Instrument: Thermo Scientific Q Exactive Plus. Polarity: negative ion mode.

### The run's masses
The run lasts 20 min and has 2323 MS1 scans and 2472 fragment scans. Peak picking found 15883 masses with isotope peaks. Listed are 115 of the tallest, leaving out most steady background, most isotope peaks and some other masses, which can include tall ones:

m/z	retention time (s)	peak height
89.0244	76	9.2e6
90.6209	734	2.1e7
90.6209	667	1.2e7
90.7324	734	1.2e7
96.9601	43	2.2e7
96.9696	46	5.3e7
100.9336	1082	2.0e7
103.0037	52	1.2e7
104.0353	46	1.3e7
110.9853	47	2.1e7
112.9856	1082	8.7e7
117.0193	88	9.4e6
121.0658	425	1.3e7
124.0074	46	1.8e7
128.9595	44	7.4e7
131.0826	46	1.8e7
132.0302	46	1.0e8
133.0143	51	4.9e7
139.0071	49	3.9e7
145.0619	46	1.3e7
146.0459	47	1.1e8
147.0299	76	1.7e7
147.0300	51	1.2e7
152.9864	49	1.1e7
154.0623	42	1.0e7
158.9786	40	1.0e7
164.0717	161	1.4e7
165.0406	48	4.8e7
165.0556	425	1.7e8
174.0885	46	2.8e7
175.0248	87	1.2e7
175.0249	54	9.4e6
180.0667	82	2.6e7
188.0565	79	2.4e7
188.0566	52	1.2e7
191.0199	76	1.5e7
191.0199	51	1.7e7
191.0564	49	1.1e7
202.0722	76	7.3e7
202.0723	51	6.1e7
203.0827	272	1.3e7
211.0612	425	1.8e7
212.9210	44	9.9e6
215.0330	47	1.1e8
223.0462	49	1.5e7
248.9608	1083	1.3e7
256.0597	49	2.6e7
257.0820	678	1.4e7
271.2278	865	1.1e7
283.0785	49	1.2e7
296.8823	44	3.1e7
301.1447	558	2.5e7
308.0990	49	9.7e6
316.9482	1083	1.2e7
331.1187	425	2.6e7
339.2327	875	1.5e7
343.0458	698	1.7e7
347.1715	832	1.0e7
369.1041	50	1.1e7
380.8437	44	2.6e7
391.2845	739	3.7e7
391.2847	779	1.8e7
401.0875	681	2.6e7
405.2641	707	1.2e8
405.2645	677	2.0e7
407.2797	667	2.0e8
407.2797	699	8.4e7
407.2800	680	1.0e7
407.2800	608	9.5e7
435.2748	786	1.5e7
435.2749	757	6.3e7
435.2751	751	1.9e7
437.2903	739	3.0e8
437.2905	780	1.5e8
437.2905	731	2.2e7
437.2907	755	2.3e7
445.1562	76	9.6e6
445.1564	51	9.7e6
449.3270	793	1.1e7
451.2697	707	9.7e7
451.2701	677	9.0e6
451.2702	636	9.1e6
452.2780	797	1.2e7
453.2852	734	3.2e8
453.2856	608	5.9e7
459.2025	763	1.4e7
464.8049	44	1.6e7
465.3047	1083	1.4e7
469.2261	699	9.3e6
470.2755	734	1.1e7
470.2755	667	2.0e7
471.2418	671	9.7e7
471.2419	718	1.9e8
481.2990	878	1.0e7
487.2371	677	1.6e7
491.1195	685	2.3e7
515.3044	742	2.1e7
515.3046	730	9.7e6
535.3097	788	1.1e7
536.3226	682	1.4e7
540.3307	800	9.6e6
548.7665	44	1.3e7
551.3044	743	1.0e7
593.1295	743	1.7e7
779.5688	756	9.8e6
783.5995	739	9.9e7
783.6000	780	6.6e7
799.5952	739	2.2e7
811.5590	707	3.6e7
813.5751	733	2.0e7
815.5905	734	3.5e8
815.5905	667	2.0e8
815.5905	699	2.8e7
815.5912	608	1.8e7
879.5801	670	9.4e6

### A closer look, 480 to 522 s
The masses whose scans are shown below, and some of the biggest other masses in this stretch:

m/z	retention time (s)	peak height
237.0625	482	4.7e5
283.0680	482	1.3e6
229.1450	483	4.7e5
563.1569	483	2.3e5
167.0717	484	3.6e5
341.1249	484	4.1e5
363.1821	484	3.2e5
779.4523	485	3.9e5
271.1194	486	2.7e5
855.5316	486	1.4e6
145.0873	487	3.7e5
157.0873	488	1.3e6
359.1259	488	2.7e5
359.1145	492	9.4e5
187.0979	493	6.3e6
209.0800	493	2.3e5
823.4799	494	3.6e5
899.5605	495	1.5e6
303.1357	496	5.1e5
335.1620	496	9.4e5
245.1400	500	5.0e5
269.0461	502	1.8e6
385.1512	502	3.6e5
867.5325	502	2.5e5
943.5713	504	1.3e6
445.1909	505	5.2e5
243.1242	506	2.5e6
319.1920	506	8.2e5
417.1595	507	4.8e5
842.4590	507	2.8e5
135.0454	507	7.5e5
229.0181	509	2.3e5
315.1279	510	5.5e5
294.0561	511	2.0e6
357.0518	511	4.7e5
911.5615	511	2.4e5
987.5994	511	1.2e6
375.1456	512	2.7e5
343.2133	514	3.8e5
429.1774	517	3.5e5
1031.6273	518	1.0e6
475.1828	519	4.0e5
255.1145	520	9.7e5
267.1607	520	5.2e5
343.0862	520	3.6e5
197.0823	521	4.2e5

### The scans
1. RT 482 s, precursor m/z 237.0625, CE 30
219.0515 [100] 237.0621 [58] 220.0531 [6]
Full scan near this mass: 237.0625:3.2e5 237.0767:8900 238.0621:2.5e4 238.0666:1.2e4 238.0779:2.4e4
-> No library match. Formula candidates: C8H13O8-, score 0.44; C9H17O3S2-, score 0.27; C9H9N4O4-, score 0.15. Losses from the precursor: H2O to 219.0515.

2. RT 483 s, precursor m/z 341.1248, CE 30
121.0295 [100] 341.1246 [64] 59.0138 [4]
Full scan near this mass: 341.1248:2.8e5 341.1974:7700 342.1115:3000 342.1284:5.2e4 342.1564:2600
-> C16H21O8-; most likely C16H22O8 as [M-H]-. No structure assigned. This scan alone may not settle the call.
Peak assignments: 121.0295 C7H5O2- | 341.1246 C16H21O8- (precursor)
Candidates for C16H22O8 [M-H]-, with the chance of each: O=C(O)c1ccc(C(=O)OCCOCCOCCOCCO)cc1 (in silico) 0.14 | bis[2-(2-hydroxyethoxy)ethyl] benzene-1,4-dicarboxylate, O=C(OCCOCCO)c1ccc(C(=O)OCCOCCO)cc1 0.05 | O=C(O)c1cccc(C(=O)OCCOCCOCCOCCO)c1 (in silico) 0.03 | something else 0.78

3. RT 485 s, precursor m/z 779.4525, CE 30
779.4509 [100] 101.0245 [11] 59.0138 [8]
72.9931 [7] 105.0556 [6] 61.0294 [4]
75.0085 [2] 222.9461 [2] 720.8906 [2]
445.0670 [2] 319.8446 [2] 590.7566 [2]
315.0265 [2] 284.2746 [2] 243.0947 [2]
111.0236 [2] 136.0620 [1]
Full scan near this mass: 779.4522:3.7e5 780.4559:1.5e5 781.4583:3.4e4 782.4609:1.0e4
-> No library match. Formula: undetermined.

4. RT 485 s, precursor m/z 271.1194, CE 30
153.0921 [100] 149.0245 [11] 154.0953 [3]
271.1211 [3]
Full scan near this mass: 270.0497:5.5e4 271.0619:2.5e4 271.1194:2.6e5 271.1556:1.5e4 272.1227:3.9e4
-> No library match. Formula candidates: C13H19O6-, score 0.79. The first would be C13H20O6 as [M-H]-. If C13H19O6-: fragment formulas: 153.0921 C9H13O2-, 149.0245 C8H5O3-.

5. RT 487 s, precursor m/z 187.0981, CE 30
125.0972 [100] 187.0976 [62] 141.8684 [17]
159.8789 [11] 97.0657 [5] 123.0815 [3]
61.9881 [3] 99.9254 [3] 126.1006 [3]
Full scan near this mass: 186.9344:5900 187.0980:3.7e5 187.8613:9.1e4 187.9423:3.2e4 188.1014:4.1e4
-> Tentative composition C9H15O4-. This spectrum alone may not be enough to confirm it.
Peak assignments: 97.0657 C6H9O- (C3H6O3 lost) | 125.0972 C8H13O- (CH2O3 lost) | 187.0976 C9H15O4- (precursor)
Candidates for C9H16O4 [M-H]-, with the chance of each: Azelaic acid, O=C(O)CCCCCCCC(=O)O 0.19 | something else 0.81

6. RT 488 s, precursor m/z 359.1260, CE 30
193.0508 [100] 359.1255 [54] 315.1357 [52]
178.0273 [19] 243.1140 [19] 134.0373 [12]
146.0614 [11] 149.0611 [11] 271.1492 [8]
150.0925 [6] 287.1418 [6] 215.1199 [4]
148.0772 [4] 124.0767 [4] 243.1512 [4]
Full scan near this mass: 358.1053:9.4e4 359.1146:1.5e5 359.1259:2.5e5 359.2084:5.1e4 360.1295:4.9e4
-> C18H19N2O6-; most likely C18H20N2O6 as [M-H]-. No structure assigned. This scan alone may not settle the call.
Peak assignments: 134.0373 C8H6O2-• | 146.0614 C9H8NO- | 149.0611 C9H9O2- | 150.0925 C9H12NO- | 178.0273 C9H6O4-• | 193.0508 C10H9O4- (C8H10N2O2 lost) | 243.1140 C14H15N2O2- (C4H4O4 lost) | 315.1357 C17H19N2O4- (CO2 lost) | 359.1255 C18H19N2O6- (precursor)
Candidates for C18H20N2O6 [M-H]-, with the chance of each: CC1=C(CCC(=O)O)C(=Cc2[nH]c(C=O)c(C)c2CCC(=O)O)NC1=O (in silico) 0.11 | something else 0.89

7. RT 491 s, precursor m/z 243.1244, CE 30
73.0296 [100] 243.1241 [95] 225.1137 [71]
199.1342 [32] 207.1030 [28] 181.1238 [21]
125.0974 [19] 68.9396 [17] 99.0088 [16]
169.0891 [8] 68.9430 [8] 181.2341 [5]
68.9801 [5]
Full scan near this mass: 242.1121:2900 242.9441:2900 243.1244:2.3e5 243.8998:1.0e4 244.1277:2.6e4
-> C12H19O5-; most likely C12H20O5 as [M-H]-. No structure assigned.
Peak assignments: 73.0296 C3H5O2- (C9H14O3 lost) | 99.0088 C4H3O3- (C8H16O2 lost) | 125.0974 C8H13O- (C4H6O4 lost) | 181.1238 C11H17O2- (CH2O3 lost) | 199.1342 C11H19O3- (CO2 lost) | 207.1030 C12H15O3- (2 H2O lost) | 225.1137 C12H17O4- (H2O lost) | 243.1241 C12H19O5- (precursor)

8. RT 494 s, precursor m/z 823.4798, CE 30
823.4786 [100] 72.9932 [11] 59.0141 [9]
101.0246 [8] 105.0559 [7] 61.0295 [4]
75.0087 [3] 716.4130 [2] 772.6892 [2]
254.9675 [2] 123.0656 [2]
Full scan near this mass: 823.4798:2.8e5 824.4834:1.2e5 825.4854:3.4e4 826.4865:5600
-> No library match. Formula: undetermined.

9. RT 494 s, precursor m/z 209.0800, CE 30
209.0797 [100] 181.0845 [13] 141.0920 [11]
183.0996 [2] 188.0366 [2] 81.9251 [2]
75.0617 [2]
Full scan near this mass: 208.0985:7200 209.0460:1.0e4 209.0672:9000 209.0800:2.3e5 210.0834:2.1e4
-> C9H14NaO4-; most likely C9H16O4 as [M+Na-2H]-. No structure assigned. Another ion of the same compound would help confirm this.
Peak assignments: 141.0920 C8H13O2- (CHNaO2 lost) | 181.0845 C8H14NaO3- (CO lost) | 209.0797 C9H14NaO4- (precursor)

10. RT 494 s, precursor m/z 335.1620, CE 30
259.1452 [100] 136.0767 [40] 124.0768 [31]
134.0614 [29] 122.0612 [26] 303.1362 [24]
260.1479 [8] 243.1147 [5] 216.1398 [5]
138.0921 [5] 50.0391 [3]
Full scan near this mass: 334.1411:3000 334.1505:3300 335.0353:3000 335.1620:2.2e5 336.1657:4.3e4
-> C17H23N2O5-; most likely C17H24N2O5 as [M-H]-. No structure assigned.
Peak assignments: 122.0612 C7H8NO- | 124.0768 C7H10NO- | 134.0614 C8H8NO- | 136.0767 C8H10NO- (C9H13NO4 lost) | 138.0921 C8H12NO- (C9H11NO4 lost) | 216.1398 C14H18NO- (C3H5NO4 lost) | 243.1147 C14H15N2O2- (C3H8O3 lost) | 259.1452 C15H19N2O2- (C2H4O3 lost)

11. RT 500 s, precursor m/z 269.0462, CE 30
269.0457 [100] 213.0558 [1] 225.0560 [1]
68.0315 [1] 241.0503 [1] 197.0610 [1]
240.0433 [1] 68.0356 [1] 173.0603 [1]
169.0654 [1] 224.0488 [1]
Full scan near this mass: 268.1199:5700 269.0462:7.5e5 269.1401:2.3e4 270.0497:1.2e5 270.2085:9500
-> [M-H]- of C15H10O5; best candidate, uncertain: O=c1c(-c2ccc(O)cc2)coc2c(O)c(O)ccc12.
Peak assignments: 169.0654 C12H9O- (C3O4 lost) | 197.0610 C13H9O2- (C2O3 lost) | 213.0558 C13H9O3- (C2O2 lost) | 225.0560 C14H9O3- (CO2 lost) | 240.0433 C14H8O4-• | 241.0503 C14H9O4- (CO lost) | 269.0457 C15H9O5- (precursor)
Candidates for C15H10O5 [M-H]-, with the chance of each: O=c1c(-c2ccc(O)cc2)coc2c(O)c(O)ccc12 0.64 | 6,7,4'-Trihydroxyisoflavone, O=c1c(-c2ccc(O)cc2)coc2cc(O)c(O)cc12 0.09 | Pelargonidin, [O-]c1cc2c(O)cc(O)cc2[o+]c1-c1ccc(O)cc1 0.06 | something else 0.21

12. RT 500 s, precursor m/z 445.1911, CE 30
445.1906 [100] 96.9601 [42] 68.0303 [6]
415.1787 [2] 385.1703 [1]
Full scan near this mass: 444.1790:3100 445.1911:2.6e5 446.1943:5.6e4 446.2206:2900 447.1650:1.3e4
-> C21H33O8S-; most likely C21H34O8S as [M-H]-. No structure assigned. This scan alone may not settle the call.
Peak assignments: 96.9601 HO4S- | 415.1787 C20H31O7S- (CH2O lost) | 445.1906 C21H33O8S- (precursor)
Candidates for C21H34O8S [M-H]-, with the chance of each: CC12CCC(O)CC1CCC1C2C(OS(=O)(=O)O)CC2(C)C1CCC2(O)C(=O)CO (in silico) 0.06 | Ptilosteroid A, C=CC1C(O)C(O)C2C3CCC4C(O)C(O)C(OS(=O)(=O)O)CC4(C)C3CCC12C 0.04 | CC12CCC(OS(=O)(=O)O)CC1CCC1C2C(O)CC2(C)C1CCC2(O)C(=O)CO (in silico) 0.03 | something else 0.87

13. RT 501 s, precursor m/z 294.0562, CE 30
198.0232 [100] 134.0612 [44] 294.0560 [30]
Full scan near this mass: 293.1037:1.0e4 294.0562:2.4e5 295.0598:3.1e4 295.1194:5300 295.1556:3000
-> [M-H]- of C12H13N3O4S: Acetyl-sulfamethoxazole, CC(=O)Nc1ccc(S(=O)(=O)Nc2cc(C)on2)cc1, or an isomer much like it.
Peak assignments: 134.0612 C8H8NO- (C4H4N2O3S lost) | 198.0232 C8H8NO3S- (C4H4N2O lost) | 294.0560 C12H12N3O4S- (precursor)
Candidates for C12H13N3O4S [M-H]-, with the chance of each: Acetyl-sulfamethoxazole, CC(=O)Nc1ccc(S(=O)(=O)Nc2cc(C)on2)cc1 0.46 | something else 0.54

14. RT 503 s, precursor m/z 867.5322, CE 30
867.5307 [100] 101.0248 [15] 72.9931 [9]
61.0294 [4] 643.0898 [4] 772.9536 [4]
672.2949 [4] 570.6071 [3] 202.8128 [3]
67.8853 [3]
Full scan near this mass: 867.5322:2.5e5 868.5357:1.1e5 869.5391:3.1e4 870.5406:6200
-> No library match. Formula: undetermined.

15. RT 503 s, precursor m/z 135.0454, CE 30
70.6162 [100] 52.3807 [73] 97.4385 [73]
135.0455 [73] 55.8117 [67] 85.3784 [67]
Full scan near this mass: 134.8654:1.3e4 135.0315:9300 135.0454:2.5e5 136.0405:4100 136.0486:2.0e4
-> Composition C8H7O2-; not identified further. This scan alone may not settle the call. Much of the strong signal is not assigned to this ion.

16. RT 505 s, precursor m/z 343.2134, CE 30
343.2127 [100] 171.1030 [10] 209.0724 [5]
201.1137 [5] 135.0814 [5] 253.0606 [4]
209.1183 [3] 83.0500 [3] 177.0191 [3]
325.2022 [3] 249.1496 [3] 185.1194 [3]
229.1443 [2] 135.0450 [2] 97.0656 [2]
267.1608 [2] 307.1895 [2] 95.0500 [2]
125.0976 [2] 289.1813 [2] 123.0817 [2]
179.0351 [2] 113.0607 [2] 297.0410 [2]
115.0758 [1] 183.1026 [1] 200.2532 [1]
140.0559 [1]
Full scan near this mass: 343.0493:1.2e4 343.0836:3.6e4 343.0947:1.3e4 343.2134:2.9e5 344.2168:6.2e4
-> Composition C18H31O6-; not identified further.
Peak assignments: 83.0500 C5H7O- | 95.0500 C6H7O- | 97.0656 C6H9O- | 113.0607 C6H9O2- | 115.0758 C6H11O2- | 123.0817 C8H11O- | 125.0976 C8H13O- | 135.0450 C8H7O2- | 135.0814 C9H11O- | 171.1030 C9H15O3- (C9H16O3 lost) | 179.0351 C9H7O4- | 183.1026 C10H15O3- (C8H16O3 lost) | 201.1137 C10H17O4- (C8H14O2 lost) | 209.1183 C12H17O3- (C6H14O3 lost) | 229.1443 C12H21O4- (C6H10O2 lost) | 249.1496 C15H21O3- | 267.1608 C15H23O4- (C3H8O2 lost) | 289.1813 C18H25O3- (3 H2O lost) | 325.2022 C18H29O5- (H2O lost) | 343.2127 C18H31O6- (precursor)

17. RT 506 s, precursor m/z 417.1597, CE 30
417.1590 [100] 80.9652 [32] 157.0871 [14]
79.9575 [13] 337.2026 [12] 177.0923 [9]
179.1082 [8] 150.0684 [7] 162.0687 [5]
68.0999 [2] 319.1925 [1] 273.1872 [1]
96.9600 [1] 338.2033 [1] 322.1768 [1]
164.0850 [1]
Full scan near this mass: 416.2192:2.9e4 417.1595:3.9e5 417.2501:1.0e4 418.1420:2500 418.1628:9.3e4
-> C19H29O8S-; most likely C19H30O8S as [M-H]-. No structure assigned.
Peak assignments: 80.9652 HO3S- | 150.0684 C9H10O2-• | 157.0871 C8H13O3- | 162.0687 C10H10O2-• | 177.0923 C11H13O2- | 179.1082 C11H15O2- | 319.1925 C19H27O4- (H2O4S lost) | 337.2026 C19H29O5- (SO3 lost) | 417.1590 C19H29O8S- (precursor)

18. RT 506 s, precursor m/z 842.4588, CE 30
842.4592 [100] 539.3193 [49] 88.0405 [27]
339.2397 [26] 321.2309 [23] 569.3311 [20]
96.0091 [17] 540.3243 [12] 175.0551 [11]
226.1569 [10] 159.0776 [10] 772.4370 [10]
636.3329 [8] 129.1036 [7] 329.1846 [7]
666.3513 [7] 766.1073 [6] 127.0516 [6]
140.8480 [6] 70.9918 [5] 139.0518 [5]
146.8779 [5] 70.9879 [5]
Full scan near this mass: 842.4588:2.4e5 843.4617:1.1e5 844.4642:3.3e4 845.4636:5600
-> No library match. Formula: undetermined.

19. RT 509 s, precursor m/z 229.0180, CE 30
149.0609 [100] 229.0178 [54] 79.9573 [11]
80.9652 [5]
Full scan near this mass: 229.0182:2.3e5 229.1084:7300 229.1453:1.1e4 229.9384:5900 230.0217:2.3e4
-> C9H9O5S-; most likely C9H10O5S as [M-H]-. No structure assigned.
Peak assignments: 80.9652 HO3S- (C9H8O2 lost) | 149.0609 C9H9O2- (SO3 lost) | 229.0178 C9H9O5S- (precursor)
Candidates for C9H10O5S [M-H]-, with the chance of each: [2-hydroxy-5-(prop-2-en-1-yl)phenyl]oxidanesulfonic acid, C=CCc1ccc(O)c(OS(=O)(=O)O)c1 0.15 | 4-allylpyrocatechol sulfate, C=CCc1ccc(OS(=O)(=O)O)c(O)c1 0.07 | something else 0.78

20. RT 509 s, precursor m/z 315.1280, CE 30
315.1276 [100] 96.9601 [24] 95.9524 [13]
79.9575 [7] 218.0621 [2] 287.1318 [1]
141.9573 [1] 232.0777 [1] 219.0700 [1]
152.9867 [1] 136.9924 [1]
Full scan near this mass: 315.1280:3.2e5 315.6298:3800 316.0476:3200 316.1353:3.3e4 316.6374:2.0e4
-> C15H23O5S-; most likely C15H24O5S as [M-H]-. No structure assigned.
Peak assignments: 96.9601 HO4S- | 219.0700 C9H15O4S- (C6H8O lost) | 287.1318 C14H23O4S- (CO lost) | 315.1276 C15H23O5S- (precursor)

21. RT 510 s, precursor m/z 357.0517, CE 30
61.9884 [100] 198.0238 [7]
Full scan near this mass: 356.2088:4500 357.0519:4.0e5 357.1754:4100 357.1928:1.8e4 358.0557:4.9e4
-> Comes out with scan 13, and the two masses fit one molecule, C12H13N3O4S, as [M-H]- there and [M+NO3]- here. So this ion is probably C12H13N4O7S-.

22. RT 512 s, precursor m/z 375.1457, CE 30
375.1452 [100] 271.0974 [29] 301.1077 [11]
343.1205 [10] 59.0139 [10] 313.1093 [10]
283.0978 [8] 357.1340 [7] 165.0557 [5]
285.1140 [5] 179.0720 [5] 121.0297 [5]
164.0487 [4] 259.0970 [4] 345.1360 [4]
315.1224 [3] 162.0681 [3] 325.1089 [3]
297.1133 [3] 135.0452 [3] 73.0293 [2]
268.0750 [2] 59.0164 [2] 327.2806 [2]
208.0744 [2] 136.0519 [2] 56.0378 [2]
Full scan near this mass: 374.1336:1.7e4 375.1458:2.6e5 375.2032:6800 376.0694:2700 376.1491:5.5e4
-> Composition C20H23O7-; not identified further.
Peak assignments: 59.0139 C2H3O2- | 73.0293 C3H5O2- | 121.0297 C7H5O2- | 135.0452 C8H7O2- | 162.0681 C10H10O2-• | 164.0487 C9H8O3-• | 165.0557 C9H9O3- | 179.0720 C10H11O3- (C10H12O4 lost) | 259.0970 C15H15O4- (C5H8O3 lost) | 271.0974 C16H15O4- (C4H8O3 lost) | 283.0978 C17H15O4- (C3H8O3 lost) | 285.1140 C17H17O4- (C3H6O3 lost) | 297.1133 C18H17O4- (C2H6O3 lost) | 301.1077 C17H17O5- (C3H6O2 lost) | 315.1224 C18H19O5- (C2H4O2 lost) | 325.1089 C19H17O5- | 357.1340 C20H21O6- (H2O lost) | 375.1452 C20H23O7- (precursor)

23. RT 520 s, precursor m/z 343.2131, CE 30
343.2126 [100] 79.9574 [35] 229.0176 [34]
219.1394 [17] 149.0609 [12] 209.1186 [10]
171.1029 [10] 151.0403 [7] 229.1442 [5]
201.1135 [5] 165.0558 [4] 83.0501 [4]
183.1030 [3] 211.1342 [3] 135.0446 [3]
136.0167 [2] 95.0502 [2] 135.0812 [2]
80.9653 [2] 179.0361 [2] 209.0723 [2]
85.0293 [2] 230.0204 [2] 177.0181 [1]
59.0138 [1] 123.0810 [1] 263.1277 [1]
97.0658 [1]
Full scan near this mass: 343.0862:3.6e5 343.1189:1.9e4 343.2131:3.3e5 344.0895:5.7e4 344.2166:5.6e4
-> Composition C18H31O6-; not identified further. The spectrum may be mixed.

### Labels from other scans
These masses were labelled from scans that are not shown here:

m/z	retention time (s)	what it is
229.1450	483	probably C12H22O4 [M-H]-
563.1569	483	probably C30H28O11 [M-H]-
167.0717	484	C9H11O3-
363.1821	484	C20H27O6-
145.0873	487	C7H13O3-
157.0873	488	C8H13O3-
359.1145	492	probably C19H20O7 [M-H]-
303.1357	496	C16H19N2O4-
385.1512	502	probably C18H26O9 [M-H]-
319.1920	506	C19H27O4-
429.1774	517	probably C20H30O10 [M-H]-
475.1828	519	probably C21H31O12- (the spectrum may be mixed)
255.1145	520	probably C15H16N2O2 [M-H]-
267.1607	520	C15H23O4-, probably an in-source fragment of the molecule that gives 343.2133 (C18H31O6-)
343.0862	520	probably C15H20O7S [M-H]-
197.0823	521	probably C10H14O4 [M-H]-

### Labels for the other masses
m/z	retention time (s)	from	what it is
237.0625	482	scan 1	not assigned
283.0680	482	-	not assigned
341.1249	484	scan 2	probably C16H22O8 [M-H]-
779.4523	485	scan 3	not assigned
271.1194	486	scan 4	not assigned
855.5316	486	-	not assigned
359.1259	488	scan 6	probably C18H20N2O6 [M-H]-
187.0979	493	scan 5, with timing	probably [M-H]- of the molecule that gives 209.0800 (C9H16O4)
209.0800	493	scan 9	probably C9H16O4 [M+Na-2H]-
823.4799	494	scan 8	not assigned
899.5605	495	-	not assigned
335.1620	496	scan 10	probably C17H24N2O5 [M-H]-
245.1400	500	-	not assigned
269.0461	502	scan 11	tentatively O=c1c(-c2ccc(O)cc2)coc2c(O)c(O)ccc12, C15H10O5 [M-H]-
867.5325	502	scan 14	not assigned
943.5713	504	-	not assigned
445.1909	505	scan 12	probably C21H34O8S [M-H]-
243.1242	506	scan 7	probably C12H20O5 [M-H]-
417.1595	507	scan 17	probably C19H30O8S [M-H]-
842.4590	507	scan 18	not assigned
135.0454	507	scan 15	probably C8H7O2- (the spectrum may be mixed)
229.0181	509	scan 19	probably C9H10O5S [M-H]-
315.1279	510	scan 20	probably C15H24O5S [M-H]-
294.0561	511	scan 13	Acetyl-sulfamethoxazole or an isomer, C12H13N3O4S [M-H]-
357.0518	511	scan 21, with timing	probably [M+NO3]- of the molecule that gives 294.0561 (Acetyl-sulfamethoxazole or an isomer)
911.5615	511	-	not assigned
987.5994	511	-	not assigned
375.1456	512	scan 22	C20H23O7-
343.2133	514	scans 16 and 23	C18H31O6-
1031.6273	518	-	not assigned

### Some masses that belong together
- At 493 s, 2 masses probably come from one molecule, C9H16O4: 209.0800 [M+Na-2H]- and 187.0979 [M-H]-.
- At 511 s, 2 masses probably come from one molecule, Acetyl-sulfamethoxazole or an isomer (C12H13N3O4S): 294.0561 [M-H]- and 357.0518 [M+NO3]-.